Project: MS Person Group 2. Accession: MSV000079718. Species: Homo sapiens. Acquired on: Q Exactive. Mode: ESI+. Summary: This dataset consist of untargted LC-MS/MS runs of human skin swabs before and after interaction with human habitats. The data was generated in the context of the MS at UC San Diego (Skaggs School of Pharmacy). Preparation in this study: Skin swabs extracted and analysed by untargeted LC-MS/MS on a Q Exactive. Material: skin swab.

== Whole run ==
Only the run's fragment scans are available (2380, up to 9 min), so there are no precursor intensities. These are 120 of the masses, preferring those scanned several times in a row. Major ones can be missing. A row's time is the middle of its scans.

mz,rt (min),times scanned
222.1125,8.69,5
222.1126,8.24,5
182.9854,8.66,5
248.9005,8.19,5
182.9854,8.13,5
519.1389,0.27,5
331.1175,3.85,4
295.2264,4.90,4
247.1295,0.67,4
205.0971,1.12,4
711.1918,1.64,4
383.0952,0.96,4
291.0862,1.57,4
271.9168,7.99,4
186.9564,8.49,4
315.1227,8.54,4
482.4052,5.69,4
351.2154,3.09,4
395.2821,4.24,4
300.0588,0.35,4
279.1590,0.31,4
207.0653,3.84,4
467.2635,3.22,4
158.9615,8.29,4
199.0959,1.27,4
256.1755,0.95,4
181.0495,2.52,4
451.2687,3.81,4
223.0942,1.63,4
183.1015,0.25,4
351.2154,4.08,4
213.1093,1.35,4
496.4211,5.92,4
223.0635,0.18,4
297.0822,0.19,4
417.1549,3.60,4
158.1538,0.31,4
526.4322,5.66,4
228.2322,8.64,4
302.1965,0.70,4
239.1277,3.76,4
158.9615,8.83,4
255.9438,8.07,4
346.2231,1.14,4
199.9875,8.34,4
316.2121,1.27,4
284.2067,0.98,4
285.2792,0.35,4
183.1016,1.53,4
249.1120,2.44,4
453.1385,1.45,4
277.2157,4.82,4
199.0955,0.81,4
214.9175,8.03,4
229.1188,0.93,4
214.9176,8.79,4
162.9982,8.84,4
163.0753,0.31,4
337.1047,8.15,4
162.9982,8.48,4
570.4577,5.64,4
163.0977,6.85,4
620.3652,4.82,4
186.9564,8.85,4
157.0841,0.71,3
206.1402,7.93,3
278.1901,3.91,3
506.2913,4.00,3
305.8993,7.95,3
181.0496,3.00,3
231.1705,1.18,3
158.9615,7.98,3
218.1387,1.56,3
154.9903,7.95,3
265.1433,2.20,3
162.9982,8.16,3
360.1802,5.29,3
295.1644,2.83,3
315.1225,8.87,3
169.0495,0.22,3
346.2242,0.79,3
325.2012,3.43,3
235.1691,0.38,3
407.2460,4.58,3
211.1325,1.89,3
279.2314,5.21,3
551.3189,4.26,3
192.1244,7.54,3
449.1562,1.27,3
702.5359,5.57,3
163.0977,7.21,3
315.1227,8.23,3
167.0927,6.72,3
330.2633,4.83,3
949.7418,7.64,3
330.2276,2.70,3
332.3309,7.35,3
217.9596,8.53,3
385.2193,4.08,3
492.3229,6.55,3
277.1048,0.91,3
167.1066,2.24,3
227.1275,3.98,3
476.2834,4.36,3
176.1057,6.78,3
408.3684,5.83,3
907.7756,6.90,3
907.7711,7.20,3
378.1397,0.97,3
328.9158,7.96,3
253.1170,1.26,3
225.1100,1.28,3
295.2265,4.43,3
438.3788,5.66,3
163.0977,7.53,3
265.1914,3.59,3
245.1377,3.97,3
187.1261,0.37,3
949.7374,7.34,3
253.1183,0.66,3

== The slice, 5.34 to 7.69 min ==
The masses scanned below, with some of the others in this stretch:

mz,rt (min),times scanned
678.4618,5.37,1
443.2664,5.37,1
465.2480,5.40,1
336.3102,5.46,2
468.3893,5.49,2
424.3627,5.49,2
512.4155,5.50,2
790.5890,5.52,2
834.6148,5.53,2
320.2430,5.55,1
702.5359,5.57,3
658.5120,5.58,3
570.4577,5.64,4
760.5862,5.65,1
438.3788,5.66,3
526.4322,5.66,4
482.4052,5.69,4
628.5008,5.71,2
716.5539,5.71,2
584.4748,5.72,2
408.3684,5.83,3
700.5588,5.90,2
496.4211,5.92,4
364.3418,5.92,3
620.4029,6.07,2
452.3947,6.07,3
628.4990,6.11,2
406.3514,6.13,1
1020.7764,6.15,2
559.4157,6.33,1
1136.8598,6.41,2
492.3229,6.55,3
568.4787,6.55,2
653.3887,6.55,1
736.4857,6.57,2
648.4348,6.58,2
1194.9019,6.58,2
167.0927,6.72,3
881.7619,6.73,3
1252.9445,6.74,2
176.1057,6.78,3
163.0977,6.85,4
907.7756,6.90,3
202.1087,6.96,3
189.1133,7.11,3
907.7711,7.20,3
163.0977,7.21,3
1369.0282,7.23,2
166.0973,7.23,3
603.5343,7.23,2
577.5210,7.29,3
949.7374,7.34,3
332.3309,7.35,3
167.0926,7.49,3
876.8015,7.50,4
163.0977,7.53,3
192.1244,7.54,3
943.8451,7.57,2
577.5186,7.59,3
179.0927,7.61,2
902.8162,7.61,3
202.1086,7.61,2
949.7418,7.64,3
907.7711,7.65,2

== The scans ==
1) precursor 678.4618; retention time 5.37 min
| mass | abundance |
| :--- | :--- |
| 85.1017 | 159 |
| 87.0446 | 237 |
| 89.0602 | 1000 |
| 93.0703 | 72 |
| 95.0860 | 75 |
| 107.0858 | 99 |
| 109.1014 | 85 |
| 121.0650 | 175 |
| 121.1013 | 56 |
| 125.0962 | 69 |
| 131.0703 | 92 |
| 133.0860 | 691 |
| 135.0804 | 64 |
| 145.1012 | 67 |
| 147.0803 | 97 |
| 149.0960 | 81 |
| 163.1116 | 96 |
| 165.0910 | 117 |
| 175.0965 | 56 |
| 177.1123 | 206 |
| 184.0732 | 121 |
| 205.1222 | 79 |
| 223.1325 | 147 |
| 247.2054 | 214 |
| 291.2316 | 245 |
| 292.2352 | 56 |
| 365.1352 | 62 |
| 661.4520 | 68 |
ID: Small ions: 145.1012 C11H13+, 135.0804 C9H11O+, 133.0860 C6H13O3+, 131.0703 C6H11O3+, 121.1013 C9H13+, 121.0650 C8H9O+, 109.1014 C8H13+, 107.0858 C8H11+, 95.0860 C7H11+, 93.0703 C7H9+, 89.0602 C4H9O2+, 87.0446 C4H7O2+, 85.1017 C6H13+. Possible markers: 133.0860 (polyethylene glycol unit), 89.0602 (polyethylene glycol unit). Ranked ion formulas (unconfirmed): C35H68NO9S+, score 0.22.

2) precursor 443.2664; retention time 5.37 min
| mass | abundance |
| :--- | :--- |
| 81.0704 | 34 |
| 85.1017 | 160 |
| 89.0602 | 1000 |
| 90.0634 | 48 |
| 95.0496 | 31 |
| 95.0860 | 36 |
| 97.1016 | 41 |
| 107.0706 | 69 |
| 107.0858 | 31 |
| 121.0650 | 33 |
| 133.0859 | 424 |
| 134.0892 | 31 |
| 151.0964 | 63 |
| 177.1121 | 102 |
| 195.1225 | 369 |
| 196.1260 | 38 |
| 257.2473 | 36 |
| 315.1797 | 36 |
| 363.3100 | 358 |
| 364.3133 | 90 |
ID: Likely CCCCCCCCCCCCOCCOCCOCCOCCOS(=O)(=O)O or a close isomer (C20H42O8S, [M+H]+).
Assigned peaks: 363.3100: C20H43O5+ (loss of SO3) | 195.1225: C8H19O5+ | 177.1121: C8H17O4+ | 151.0964: C6H15O4+ | 133.0859: C6H13O3+ | 107.0706: C4H11O3+ | 97.1016: C7H13+ | 89.0602: C4H9O2+ | 85.1017: C6H13+

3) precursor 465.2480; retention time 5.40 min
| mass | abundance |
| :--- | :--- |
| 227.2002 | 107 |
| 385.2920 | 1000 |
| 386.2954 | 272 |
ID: Appears at about the same time as scan 2, and the two masses fit one molecule, C20H42O8S, as [M+H]+ there and [M+Na]+ here. The ion is then C20H42NaO8S+.
Assigned peaks: 385.2920: C20H42NaO5+ (loss of SO3) | 227.2002: C14H27O2+
Candidates for C20H42O8S [M+Na]+, with the chance of each: CCCCCCCCCCCCOCCOCCOCCOCCOS(=O)(=O)O, p=0.23 | something else, p=0.77

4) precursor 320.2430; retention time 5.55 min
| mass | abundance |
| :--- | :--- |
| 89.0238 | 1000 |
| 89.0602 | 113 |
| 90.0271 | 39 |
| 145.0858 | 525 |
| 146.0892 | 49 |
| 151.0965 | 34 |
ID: [M+NH4]+ of C16H30O5; best candidate, uncertain: dibutyl 2-butoxybutanedioate, CCCCOC(=O)CC(OCCCC)C(=O)OCCCC.
Assigned peaks: 145.0858: C7H13O3+ (loss of C9H21NO2) | 89.0602: C4H9O2+ | 89.0238: C3H5O3+
Candidates for C16H30O5 [M+NH4]+, with the chance of each: dibutyl 2-butoxybutanedioate, CCCCOC(=O)CC(OCCCC)C(=O)OCCCC, p=0.53 | bis(2-methylpropyl) 2-(2-methylpropoxy)butanedioate, CC(C)COC(=O)CC(OCC(C)C)C(=O)OCC(C)C, p=0.15 | bis(2-methylpropyl) 2-butoxybutanedioate, CCCCOC(CC(=O)OCC(C)C)C(=O)OCC(C)C, p=0.04 | something else, p=0.28

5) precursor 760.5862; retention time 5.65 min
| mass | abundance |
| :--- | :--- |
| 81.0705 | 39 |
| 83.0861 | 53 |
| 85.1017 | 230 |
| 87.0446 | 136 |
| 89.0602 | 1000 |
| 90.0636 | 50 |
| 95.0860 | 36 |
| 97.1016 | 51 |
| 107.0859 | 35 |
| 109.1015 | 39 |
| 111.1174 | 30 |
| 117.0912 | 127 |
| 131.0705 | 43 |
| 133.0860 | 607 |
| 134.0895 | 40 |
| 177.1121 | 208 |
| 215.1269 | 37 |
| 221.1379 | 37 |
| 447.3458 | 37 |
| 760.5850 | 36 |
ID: Small ions: 133.0860 C6H13O3+, 117.0912 C6H13O2+, 97.1016 C7H13+, 89.0602 C4H9O2+, 87.0446 C4H7O2+, 85.1017 C6H13+, 83.0861 C6H11+. Possible markers: 133.0860 (polyethylene glycol unit), 89.0602 (polyethylene glycol unit).

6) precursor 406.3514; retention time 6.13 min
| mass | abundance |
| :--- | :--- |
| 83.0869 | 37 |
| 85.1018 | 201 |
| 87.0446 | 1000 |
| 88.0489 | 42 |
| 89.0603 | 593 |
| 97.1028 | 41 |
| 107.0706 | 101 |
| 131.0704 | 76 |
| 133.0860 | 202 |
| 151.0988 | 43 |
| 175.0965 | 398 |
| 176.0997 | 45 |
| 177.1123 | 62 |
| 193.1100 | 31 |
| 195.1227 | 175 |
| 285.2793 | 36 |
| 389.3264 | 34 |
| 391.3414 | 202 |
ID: Ranked ion formulas (unconfirmed): C22H48NO5+, score 0.81. Top candidate: [M+NH4]+ of C22H44O5. Under C22H48NO5+: assigned ions: 195.1227 C8H19O5+, 175.0965 C8H15O4+, 131.0704 C6H11O3+, 107.0706 C4H11O3+, 87.0446 C4H7O2+, 85.1018 C6H13+.

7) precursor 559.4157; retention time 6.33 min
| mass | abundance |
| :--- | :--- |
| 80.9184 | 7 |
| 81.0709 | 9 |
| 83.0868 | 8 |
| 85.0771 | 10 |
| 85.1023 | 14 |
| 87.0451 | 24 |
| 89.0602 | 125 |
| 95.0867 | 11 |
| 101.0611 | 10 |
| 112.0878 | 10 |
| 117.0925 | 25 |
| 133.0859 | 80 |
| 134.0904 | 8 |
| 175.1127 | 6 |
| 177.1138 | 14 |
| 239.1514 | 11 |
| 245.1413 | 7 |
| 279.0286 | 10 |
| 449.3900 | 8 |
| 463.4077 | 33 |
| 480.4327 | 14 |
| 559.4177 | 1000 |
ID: Ion formula probably C29H60NaO8+. Another ion of the same compound would help confirm this.
Assigned peaks: 559.4177: precursor | 175.1127: C12H15O+ | 87.0451: C4H7O2+ | 81.0709: C6H9+

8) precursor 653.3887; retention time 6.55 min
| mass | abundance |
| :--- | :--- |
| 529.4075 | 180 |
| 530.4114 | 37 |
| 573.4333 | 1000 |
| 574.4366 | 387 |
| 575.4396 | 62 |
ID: Likely CCCCCCCCCCCCCCCCOCCOCCOCCOCCOCCOCCOCCOS(=O)(=O)O or a close isomer (C30H62O11S, [M+Na]+).
Assigned peaks: 573.4333: C30H62NaO8+ (loss of SO3) | 529.4075: C28H58NaO7+ (loss of C2H4O4S)

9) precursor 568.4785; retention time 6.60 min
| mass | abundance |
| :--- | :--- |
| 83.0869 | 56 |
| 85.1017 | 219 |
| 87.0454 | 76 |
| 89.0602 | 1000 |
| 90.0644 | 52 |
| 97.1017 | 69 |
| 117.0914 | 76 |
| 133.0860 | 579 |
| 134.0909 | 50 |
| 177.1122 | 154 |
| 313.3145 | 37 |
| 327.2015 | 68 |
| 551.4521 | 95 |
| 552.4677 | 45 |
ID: Tentatively CCCCCCCCCCCCCCCCOCCOCCOCCOCCOCCOCCOCCO or a related isomer (C30H62O8, [M+NH4]+).
Assigned peaks: 551.4521: C30H63O8+ (loss of NH3) | 327.2015: C14H31O8+ | 117.0914: C6H13O2+ | 97.1017: C7H13+ | 85.1017: C6H13+

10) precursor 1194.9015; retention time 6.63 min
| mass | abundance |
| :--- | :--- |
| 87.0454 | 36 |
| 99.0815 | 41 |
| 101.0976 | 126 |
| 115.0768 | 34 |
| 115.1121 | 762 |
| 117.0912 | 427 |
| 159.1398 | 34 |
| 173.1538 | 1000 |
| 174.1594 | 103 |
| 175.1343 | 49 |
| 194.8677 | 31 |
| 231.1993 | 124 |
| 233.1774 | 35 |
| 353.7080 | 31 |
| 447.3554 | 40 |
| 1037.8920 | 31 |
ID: Small ions: 173.1538 C10H21O2+, 117.0912 C6H13O2+, 115.1121 C7H15O+.

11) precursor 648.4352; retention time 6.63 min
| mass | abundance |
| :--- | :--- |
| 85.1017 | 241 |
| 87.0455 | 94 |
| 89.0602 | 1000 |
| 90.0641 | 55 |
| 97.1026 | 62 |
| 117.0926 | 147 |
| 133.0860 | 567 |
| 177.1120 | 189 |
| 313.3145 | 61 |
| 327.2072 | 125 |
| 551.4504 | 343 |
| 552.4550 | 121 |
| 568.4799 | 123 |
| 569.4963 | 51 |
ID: Appears at about the same time as scan 8, and together they fit one molecule, C30H62O11S, as [M+Na]+ there and [M+NH4]+ here. Tentatively CCCCCCCCCCCCCCCCOCCOCCOCCOCCOCCOCCOCCOS(=O)(=O)O or a related isomer (C30H62O11S, [M+NH4]+). Another ion of the same compound would help confirm this.
Assigned peaks: 551.4504: C30H63O8+ (loss of H3NO3S) | 177.1120: C8H17O4+ | 133.0860: C6H13O3+ | 89.0602: C4H9O2+ | 85.1017: C6H13+

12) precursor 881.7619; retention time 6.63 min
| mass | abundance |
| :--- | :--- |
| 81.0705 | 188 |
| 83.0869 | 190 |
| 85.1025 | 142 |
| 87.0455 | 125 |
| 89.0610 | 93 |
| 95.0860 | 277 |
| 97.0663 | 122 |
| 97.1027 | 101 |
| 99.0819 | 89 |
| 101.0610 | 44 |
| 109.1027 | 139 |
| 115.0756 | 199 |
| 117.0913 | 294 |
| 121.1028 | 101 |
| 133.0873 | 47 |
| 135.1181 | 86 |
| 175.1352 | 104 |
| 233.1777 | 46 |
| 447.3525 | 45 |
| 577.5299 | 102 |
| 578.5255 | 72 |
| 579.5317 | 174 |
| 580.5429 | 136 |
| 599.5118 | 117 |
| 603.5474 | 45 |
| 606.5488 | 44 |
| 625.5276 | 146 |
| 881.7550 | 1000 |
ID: Ion formula probably C57H101O6+. Another ion of the same compound would help confirm this.

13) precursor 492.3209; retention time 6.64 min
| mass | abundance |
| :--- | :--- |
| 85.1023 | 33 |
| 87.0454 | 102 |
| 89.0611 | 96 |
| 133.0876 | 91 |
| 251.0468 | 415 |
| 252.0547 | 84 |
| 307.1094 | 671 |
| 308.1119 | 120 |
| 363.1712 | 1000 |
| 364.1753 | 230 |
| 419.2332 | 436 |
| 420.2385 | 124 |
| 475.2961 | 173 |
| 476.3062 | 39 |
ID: [M+NH4]+ of C28H43O4P; best candidate, uncertain: bis(2,4-ditert-butylphenyl) hydrogen phosphate, CC(C)(C)c1ccc(OP(=O)(O)Oc2ccc(C(C)(C)C)cc2C(C)(C)C)c(C(C)(C)C)c1.
Assigned peaks: 475.2961: C28H44O4P+ (loss of NH3) | 419.2332: C24H36O4P+ (loss of C4H11N) | 363.1712: C20H28O4P+ (loss of C8H19N) | 307.1094: C16H20O4P+ (loss of C12H27N) | 251.0468: C12H12O4P+
Candidates for C28H43O4P [M+NH4]+, with the chance of each: bis(2,4-ditert-butylphenyl) hydrogen phosphate, CC(C)(C)c1ccc(OP(=O)(O)Oc2ccc(C(C)(C)C)cc2C(C)(C)C)c(C(C)(C)C)c1, p=0.63 | bis(2,6-ditert-butylphenyl) hydrogen phosphate, CC(C)(C)c1cccc(C(C)(C)C)c1OP(=O)(O)Oc1c(C(C)(C)C)cccc1C(C)(C)C, p=0.04 | bis(3,5-ditert-butylphenyl) hydrogen phosphate, CC(C)(C)c1cc(OP(=O)(O)Oc2cc(C(C)(C)C)cc(C(C)(C)C)c2)cc(C(C)(C)C)c1, p=0.03 | something else, p=0.30

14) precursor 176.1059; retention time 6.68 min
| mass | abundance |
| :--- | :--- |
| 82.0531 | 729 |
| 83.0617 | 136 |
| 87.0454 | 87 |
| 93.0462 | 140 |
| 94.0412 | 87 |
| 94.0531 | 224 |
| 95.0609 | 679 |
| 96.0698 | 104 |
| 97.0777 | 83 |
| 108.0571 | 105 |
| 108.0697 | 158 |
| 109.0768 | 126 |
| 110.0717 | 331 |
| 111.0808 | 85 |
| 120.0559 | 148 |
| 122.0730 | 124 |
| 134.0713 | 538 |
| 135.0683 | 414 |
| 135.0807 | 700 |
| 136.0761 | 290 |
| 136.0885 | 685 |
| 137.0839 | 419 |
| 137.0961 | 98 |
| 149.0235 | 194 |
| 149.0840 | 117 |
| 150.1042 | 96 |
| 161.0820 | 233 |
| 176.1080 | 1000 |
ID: Ion formula probably C11H14NO+. This scan alone may not settle the call.

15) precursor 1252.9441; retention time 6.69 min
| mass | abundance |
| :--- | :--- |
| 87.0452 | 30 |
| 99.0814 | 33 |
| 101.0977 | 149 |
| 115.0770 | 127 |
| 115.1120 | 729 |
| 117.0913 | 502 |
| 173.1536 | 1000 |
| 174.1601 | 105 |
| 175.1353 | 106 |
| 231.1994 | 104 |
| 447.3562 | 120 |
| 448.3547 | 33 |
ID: Small ions: 174.1601 C8H20N3O+, 117.0913 C6H13O2+, 115.1120 C7H15O+.

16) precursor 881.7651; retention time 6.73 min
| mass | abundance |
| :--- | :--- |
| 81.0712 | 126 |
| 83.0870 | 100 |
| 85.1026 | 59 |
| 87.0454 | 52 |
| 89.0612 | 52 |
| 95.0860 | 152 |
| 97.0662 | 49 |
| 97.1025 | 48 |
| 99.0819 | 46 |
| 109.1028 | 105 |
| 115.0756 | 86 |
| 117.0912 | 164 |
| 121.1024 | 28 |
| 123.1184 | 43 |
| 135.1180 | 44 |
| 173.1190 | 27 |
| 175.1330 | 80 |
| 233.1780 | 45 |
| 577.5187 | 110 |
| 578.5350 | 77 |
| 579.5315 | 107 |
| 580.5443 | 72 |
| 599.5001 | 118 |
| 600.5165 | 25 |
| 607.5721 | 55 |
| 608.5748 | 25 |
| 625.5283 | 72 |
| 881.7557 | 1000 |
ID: Small ions: 117.0912 C6H13O2+, 115.0756 C6H11O2+, 95.0860 C7H11+.

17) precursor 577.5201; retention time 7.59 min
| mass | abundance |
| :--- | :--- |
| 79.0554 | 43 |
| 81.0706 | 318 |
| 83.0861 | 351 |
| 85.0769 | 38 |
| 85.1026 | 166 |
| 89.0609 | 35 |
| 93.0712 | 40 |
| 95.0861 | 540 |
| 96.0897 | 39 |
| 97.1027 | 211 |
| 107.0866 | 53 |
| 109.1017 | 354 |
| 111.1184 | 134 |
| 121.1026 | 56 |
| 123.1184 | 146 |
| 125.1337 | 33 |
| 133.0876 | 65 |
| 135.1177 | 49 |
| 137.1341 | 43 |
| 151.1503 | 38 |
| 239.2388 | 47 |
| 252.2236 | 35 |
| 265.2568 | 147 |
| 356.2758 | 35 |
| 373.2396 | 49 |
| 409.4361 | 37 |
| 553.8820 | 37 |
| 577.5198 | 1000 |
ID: The ion is best explained as C37H69O4+.
Assigned peaks: 577.5198: precursor | 135.1177: C10H15+ | 109.1017: C8H13+ | 107.0866: C8H11+ | 95.0861: C7H11+ | 83.0861: C6H11+ | 81.0706: C6H9+

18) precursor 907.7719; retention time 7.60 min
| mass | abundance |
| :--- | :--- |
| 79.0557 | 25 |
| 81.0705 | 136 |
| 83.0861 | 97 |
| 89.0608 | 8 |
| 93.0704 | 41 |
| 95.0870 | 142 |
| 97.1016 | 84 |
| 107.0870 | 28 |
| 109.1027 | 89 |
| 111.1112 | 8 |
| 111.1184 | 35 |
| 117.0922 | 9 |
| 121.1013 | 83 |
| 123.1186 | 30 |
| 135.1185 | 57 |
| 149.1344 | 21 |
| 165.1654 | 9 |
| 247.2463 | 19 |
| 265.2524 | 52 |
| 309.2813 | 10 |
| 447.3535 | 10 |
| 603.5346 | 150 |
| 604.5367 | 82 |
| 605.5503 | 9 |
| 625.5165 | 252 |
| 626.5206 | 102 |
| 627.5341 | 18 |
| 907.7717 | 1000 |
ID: Level 3: C57H104O6 | [M+Na]+ | TG 54:3 or isomer.
Assigned peaks: 907.7717: precursor | 625.5165: C39H70NaO4+ | 265.2524: C18H33O+ | 121.1013: C9H13+ | 97.1016: C7H13+ | 93.0704: C7H9+ | 83.0861: C6H11+ | 81.0705: C6H9+

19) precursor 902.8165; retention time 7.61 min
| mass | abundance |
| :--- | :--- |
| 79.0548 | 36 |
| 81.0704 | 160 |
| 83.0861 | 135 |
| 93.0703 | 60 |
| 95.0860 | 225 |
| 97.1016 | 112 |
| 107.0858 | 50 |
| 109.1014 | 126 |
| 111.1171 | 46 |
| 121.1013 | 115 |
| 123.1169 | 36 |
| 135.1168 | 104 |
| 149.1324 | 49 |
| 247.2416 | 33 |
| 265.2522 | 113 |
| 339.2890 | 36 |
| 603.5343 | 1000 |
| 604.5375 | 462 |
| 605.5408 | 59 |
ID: [M+NH4]+ of TG 54:3, C57H104O6 (rule-based lipid annotation). Only the total of carbons and double bonds is known.
Assigned peaks: 603.5343: C39H71O4+ | 265.2522: C18H33O+ | 149.1324: C11H17+ | 135.1168: C10H15+ | 121.1013: C9H13+ | 111.1171: C8H15+ | 109.1014: C8H13+ | 107.0858: C8H11+ | 97.1016: C7H13+ | 95.0860: C7H11+ | 93.0703: C7H9+ | 83.0861: C6H11+ | 81.0704: C6H9+

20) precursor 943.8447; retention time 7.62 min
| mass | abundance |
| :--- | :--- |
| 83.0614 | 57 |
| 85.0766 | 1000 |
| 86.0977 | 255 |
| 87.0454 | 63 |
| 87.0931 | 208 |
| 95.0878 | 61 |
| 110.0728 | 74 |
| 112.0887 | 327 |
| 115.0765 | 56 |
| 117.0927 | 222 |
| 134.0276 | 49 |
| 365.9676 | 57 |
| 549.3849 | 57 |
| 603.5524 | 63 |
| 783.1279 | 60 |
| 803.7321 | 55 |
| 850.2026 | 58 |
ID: Ion formula C59H111N2O6+; adduct and structure open. Another ion of the same compound would help confirm this.
Assigned peaks: 85.0766: C4H9N2+ | 83.0614: C4H7N2+

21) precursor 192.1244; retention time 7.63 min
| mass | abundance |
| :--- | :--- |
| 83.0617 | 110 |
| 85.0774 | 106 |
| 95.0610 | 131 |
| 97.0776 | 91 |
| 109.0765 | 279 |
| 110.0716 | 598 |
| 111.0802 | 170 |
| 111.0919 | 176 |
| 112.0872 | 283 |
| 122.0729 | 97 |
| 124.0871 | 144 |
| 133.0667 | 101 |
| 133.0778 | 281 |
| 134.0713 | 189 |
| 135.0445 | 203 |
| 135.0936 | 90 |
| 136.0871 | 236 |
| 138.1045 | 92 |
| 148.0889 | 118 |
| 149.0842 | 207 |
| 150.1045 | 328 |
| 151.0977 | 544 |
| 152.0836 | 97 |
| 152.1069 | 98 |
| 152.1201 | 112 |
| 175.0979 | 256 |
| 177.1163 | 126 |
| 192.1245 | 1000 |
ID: Ion formula C9H14N5+; adduct and structure open.
Assigned peaks: 192.1245: precursor | 175.0979: C9H11N4+ (loss of NH3) | 151.0977: C7H11N4+ (loss of C2H3N) | 136.0871: C7H10N3+ (loss of C2H4N2) | 134.0713: C7H8N3+ (loss of C2H6N2) | 124.0871: C6H10N3+ (loss of C3H4N2) | 112.0872: C5H10N3+ (loss of C4H4N2) | 111.0919: C6H11N2+ (loss of C3H3N3) | 110.0716: C5H8N3+ (loss of C4H6N2) | 109.0765: C6H9N2+ (loss of C3H5N3) | 95.0610: C5H7N2+ (loss of C4H7N3)

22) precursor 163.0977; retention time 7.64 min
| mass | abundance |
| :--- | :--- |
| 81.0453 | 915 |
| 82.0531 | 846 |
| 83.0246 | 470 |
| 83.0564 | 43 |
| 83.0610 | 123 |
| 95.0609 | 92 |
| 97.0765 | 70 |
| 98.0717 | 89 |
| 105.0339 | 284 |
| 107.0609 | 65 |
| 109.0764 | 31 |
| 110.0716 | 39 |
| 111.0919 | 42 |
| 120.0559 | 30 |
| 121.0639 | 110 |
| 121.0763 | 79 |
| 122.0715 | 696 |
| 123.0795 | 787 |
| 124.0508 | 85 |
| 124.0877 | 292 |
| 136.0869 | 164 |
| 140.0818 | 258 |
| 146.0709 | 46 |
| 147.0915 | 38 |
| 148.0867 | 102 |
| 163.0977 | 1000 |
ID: Ion formula C8H11N4+; adduct and structure open.
Assigned peaks: 163.0977: precursor | 146.0709: C8H8N3+ (loss of NH3) | 136.0869: C7H10N3+ (loss of HCN) | 124.0877: C6H10N3+ (loss of C2HN) | 122.0715: C6H8N3+ (loss of C2H3N) | 121.0763: C7H9N2+ (loss of CH2N2) | 121.0639: C6H7N3+• | 110.0716: C5H8N3+ (loss of C3H3N) | 107.0609: C6H7N2+ (loss of C2H4N2) | 98.0717: C4H8N3+ (loss of C4H3N) | 97.0765: C5H9N2+ (loss of C3H2N2) | 95.0609: C5H7N2+ (loss of C3H4N2) | 83.0610: C4H7N2+ (loss of C4H4N2) | 81.0453: C4H5N2+ (loss of C4H6N2)

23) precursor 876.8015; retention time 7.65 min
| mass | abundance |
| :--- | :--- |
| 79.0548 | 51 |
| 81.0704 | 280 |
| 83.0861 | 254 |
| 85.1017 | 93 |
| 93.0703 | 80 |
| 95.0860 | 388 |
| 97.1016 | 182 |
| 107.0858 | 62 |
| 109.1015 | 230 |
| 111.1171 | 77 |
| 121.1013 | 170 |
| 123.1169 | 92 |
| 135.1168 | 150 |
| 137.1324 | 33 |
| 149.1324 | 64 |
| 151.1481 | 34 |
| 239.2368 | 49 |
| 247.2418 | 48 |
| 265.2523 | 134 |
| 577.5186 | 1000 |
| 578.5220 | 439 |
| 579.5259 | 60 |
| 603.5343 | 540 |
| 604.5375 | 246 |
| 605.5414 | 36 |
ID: [M+NH4]+ of TG 52:2, C55H102O6 (rule-based lipid annotation).
Assigned peaks: 603.5343: C39H71O4+ | 577.5186: C37H69O4+ | 265.2523: C18H33O+ | 247.2418: C18H31+ | 239.2368: C16H31O+ | 149.1324: C11H17+ | 135.1168: C10H15+ | 123.1169: C9H15+ | 121.1013: C9H13+ | 111.1171: C8H15+ | 109.1015: C8H13+ | 107.0858: C8H11+ | 97.1016: C7H13+ | 95.0860: C7H11+ | 93.0703: C7H9+ | 85.1017: C6H13+ | 83.0861: C6H11+ | 81.0704: C6H9+ | 79.0548: C6H7+

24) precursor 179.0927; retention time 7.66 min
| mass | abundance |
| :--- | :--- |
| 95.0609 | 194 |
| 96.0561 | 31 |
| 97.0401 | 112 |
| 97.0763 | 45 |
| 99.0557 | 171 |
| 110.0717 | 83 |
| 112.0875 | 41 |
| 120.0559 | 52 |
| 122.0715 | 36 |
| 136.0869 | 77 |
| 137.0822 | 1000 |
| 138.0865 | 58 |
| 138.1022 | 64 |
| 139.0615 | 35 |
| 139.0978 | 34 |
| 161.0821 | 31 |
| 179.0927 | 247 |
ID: Ion formula C8H11N4O+; adduct and structure open.
Assigned peaks: 179.0927: precursor | 137.0822: C6H9N4+ (loss of C2H2O) | 136.0869: C7H10N3+ (loss of HNCO) | 120.0559: C6H6N3+ (loss of C2H5NO) | 112.0875: C5H10N3+ (loss of C3HNO) | 110.0717: C5H8N3+ (loss of C3H3NO) | 99.0557: C4H7N2O+ (loss of C4H4N2) | 97.0763: C5H9N2+ (loss of C3H2N2O) | 97.0401: C4H5N2O+ (loss of C4H6N2) | 95.0609: C5H7N2+ (loss of C3H4N2O)

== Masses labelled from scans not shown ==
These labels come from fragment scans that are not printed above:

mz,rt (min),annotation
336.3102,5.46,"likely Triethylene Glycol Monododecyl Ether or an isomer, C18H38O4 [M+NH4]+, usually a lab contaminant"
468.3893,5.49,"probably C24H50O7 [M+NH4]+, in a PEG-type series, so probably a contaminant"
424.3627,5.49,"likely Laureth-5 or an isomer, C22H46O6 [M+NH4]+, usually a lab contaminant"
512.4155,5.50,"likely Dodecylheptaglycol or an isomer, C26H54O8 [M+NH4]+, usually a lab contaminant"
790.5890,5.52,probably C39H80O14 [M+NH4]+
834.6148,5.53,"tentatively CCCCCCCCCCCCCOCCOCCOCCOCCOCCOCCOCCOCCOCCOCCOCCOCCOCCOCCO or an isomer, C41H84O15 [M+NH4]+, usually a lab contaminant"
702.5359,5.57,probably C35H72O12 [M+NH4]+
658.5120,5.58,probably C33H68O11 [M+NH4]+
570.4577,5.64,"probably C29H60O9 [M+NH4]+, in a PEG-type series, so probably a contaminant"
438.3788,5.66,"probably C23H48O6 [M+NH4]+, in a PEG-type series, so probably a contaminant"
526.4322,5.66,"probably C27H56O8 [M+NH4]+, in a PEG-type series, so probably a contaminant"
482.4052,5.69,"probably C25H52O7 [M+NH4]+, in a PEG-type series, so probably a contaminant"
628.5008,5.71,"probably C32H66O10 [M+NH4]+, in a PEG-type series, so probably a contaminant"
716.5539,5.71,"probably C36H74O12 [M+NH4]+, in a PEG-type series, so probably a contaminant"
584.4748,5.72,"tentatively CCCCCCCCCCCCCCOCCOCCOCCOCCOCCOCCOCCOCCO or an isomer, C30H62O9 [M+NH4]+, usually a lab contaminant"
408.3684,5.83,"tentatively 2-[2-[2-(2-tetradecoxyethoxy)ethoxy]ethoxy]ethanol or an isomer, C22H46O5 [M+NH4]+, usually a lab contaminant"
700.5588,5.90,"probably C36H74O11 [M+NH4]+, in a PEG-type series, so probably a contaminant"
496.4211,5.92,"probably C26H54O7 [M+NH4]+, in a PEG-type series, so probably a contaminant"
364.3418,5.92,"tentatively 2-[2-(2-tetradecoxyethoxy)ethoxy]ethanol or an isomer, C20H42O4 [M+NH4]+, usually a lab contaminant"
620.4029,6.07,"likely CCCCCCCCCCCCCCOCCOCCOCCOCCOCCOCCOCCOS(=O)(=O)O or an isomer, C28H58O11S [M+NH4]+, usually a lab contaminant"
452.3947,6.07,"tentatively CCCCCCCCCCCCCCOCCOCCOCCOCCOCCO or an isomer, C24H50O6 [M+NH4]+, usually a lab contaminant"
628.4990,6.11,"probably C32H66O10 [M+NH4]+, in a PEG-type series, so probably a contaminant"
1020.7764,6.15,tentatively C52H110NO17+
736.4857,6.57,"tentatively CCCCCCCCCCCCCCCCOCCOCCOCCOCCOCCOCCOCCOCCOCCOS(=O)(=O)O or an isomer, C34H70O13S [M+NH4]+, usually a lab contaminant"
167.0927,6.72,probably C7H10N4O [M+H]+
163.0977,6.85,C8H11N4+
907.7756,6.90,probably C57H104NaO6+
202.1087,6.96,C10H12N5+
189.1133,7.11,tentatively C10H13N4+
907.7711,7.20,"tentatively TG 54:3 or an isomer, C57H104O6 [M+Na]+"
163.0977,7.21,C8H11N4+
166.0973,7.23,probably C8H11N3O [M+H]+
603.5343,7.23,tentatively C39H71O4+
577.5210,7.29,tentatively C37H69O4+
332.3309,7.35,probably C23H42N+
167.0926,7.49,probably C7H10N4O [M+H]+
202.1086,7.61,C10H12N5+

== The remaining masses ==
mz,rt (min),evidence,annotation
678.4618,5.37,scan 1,no label
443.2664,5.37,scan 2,"likely CCCCCCCCCCCCOCCOCCOCCOCCOS(=O)(=O)O or an isomer, C20H42O8S [M+H]+, usually a lab contaminant"
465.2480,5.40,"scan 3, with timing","probably [M+Na]+ of the molecule that gives 443.2664 (likely CCCCCCCCCCCCOCCOCCOCCOCCOS(=O)(=O)O or an isomer), usually a lab contaminant"
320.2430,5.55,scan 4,"tentatively dibutyl 2-butoxybutanedioate, C16H30O5 [M+NH4]+, usually a lab contaminant"
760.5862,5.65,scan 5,no label
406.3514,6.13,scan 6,no label
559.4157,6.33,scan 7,tentatively C29H60NaO8+
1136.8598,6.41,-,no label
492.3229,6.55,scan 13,"tentatively bis(2,4-ditert-butylphenyl) hydrogen phosphate, C28H43O4P [M+NH4]+, usually a lab contaminant"
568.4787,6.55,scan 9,"tentatively CCCCCCCCCCCCCCCCOCCOCCOCCOCCOCCOCCOCCO or an isomer, C30H62O8 [M+NH4]+, usually a lab contaminant"
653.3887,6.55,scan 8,"likely CCCCCCCCCCCCCCCCOCCOCCOCCOCCOCCOCCOCCOS(=O)(=O)O or an isomer, C30H62O11S [M+Na]+, usually a lab contaminant"
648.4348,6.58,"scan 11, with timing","probably [M+NH4]+ of the molecule that gives 653.3887 (C30H62O11S), usually a lab contaminant"
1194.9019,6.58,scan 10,no label
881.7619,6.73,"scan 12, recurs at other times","tentatively C57H101O6+ (perhaps background, or a peak's tail)"
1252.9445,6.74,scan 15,no label
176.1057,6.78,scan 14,tentatively C11H14NO+
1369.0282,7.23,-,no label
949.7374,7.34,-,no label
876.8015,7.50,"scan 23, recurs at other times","TG 52:2, C55H102O6 [M+NH4]+ (perhaps background, or a peak's tail)"
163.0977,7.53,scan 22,C8H11N4+
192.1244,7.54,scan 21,C9H14N5+
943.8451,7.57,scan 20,probably C59H111N2O6+
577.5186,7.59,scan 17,C37H69O4+
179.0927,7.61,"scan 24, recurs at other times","C8H11N4O+ (perhaps background, or a peak's tail)"
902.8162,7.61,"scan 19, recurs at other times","TG 54:3, C57H104O6 [M+NH4]+ (perhaps background, or a peak's tail)"
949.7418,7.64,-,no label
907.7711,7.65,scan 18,"tentatively TG 54:3 or an isomer, C57H104O6 [M+Na]+"

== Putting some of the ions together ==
- At 5.37 min, 2 masses probably come from one molecule, likely CCCCCCCCCCCCOCCOCCOCCOCCOS(=O)(=O)O or an isomer (C20H42O8S), usually a lab contaminant: 443.2664 [M+H]+ and 465.2480 [M+Na]+.
- At 6.55 min, 2 masses probably come from one molecule, likely CCCCCCCCCCCCCCCCOCCOCCOCCOCCOCCOCCOCCOS(=O)(=O)O or an isomer (C30H62O11S), usually a lab contaminant: 653.3887 [M+Na]+ and 648.4348 [M+NH4]+.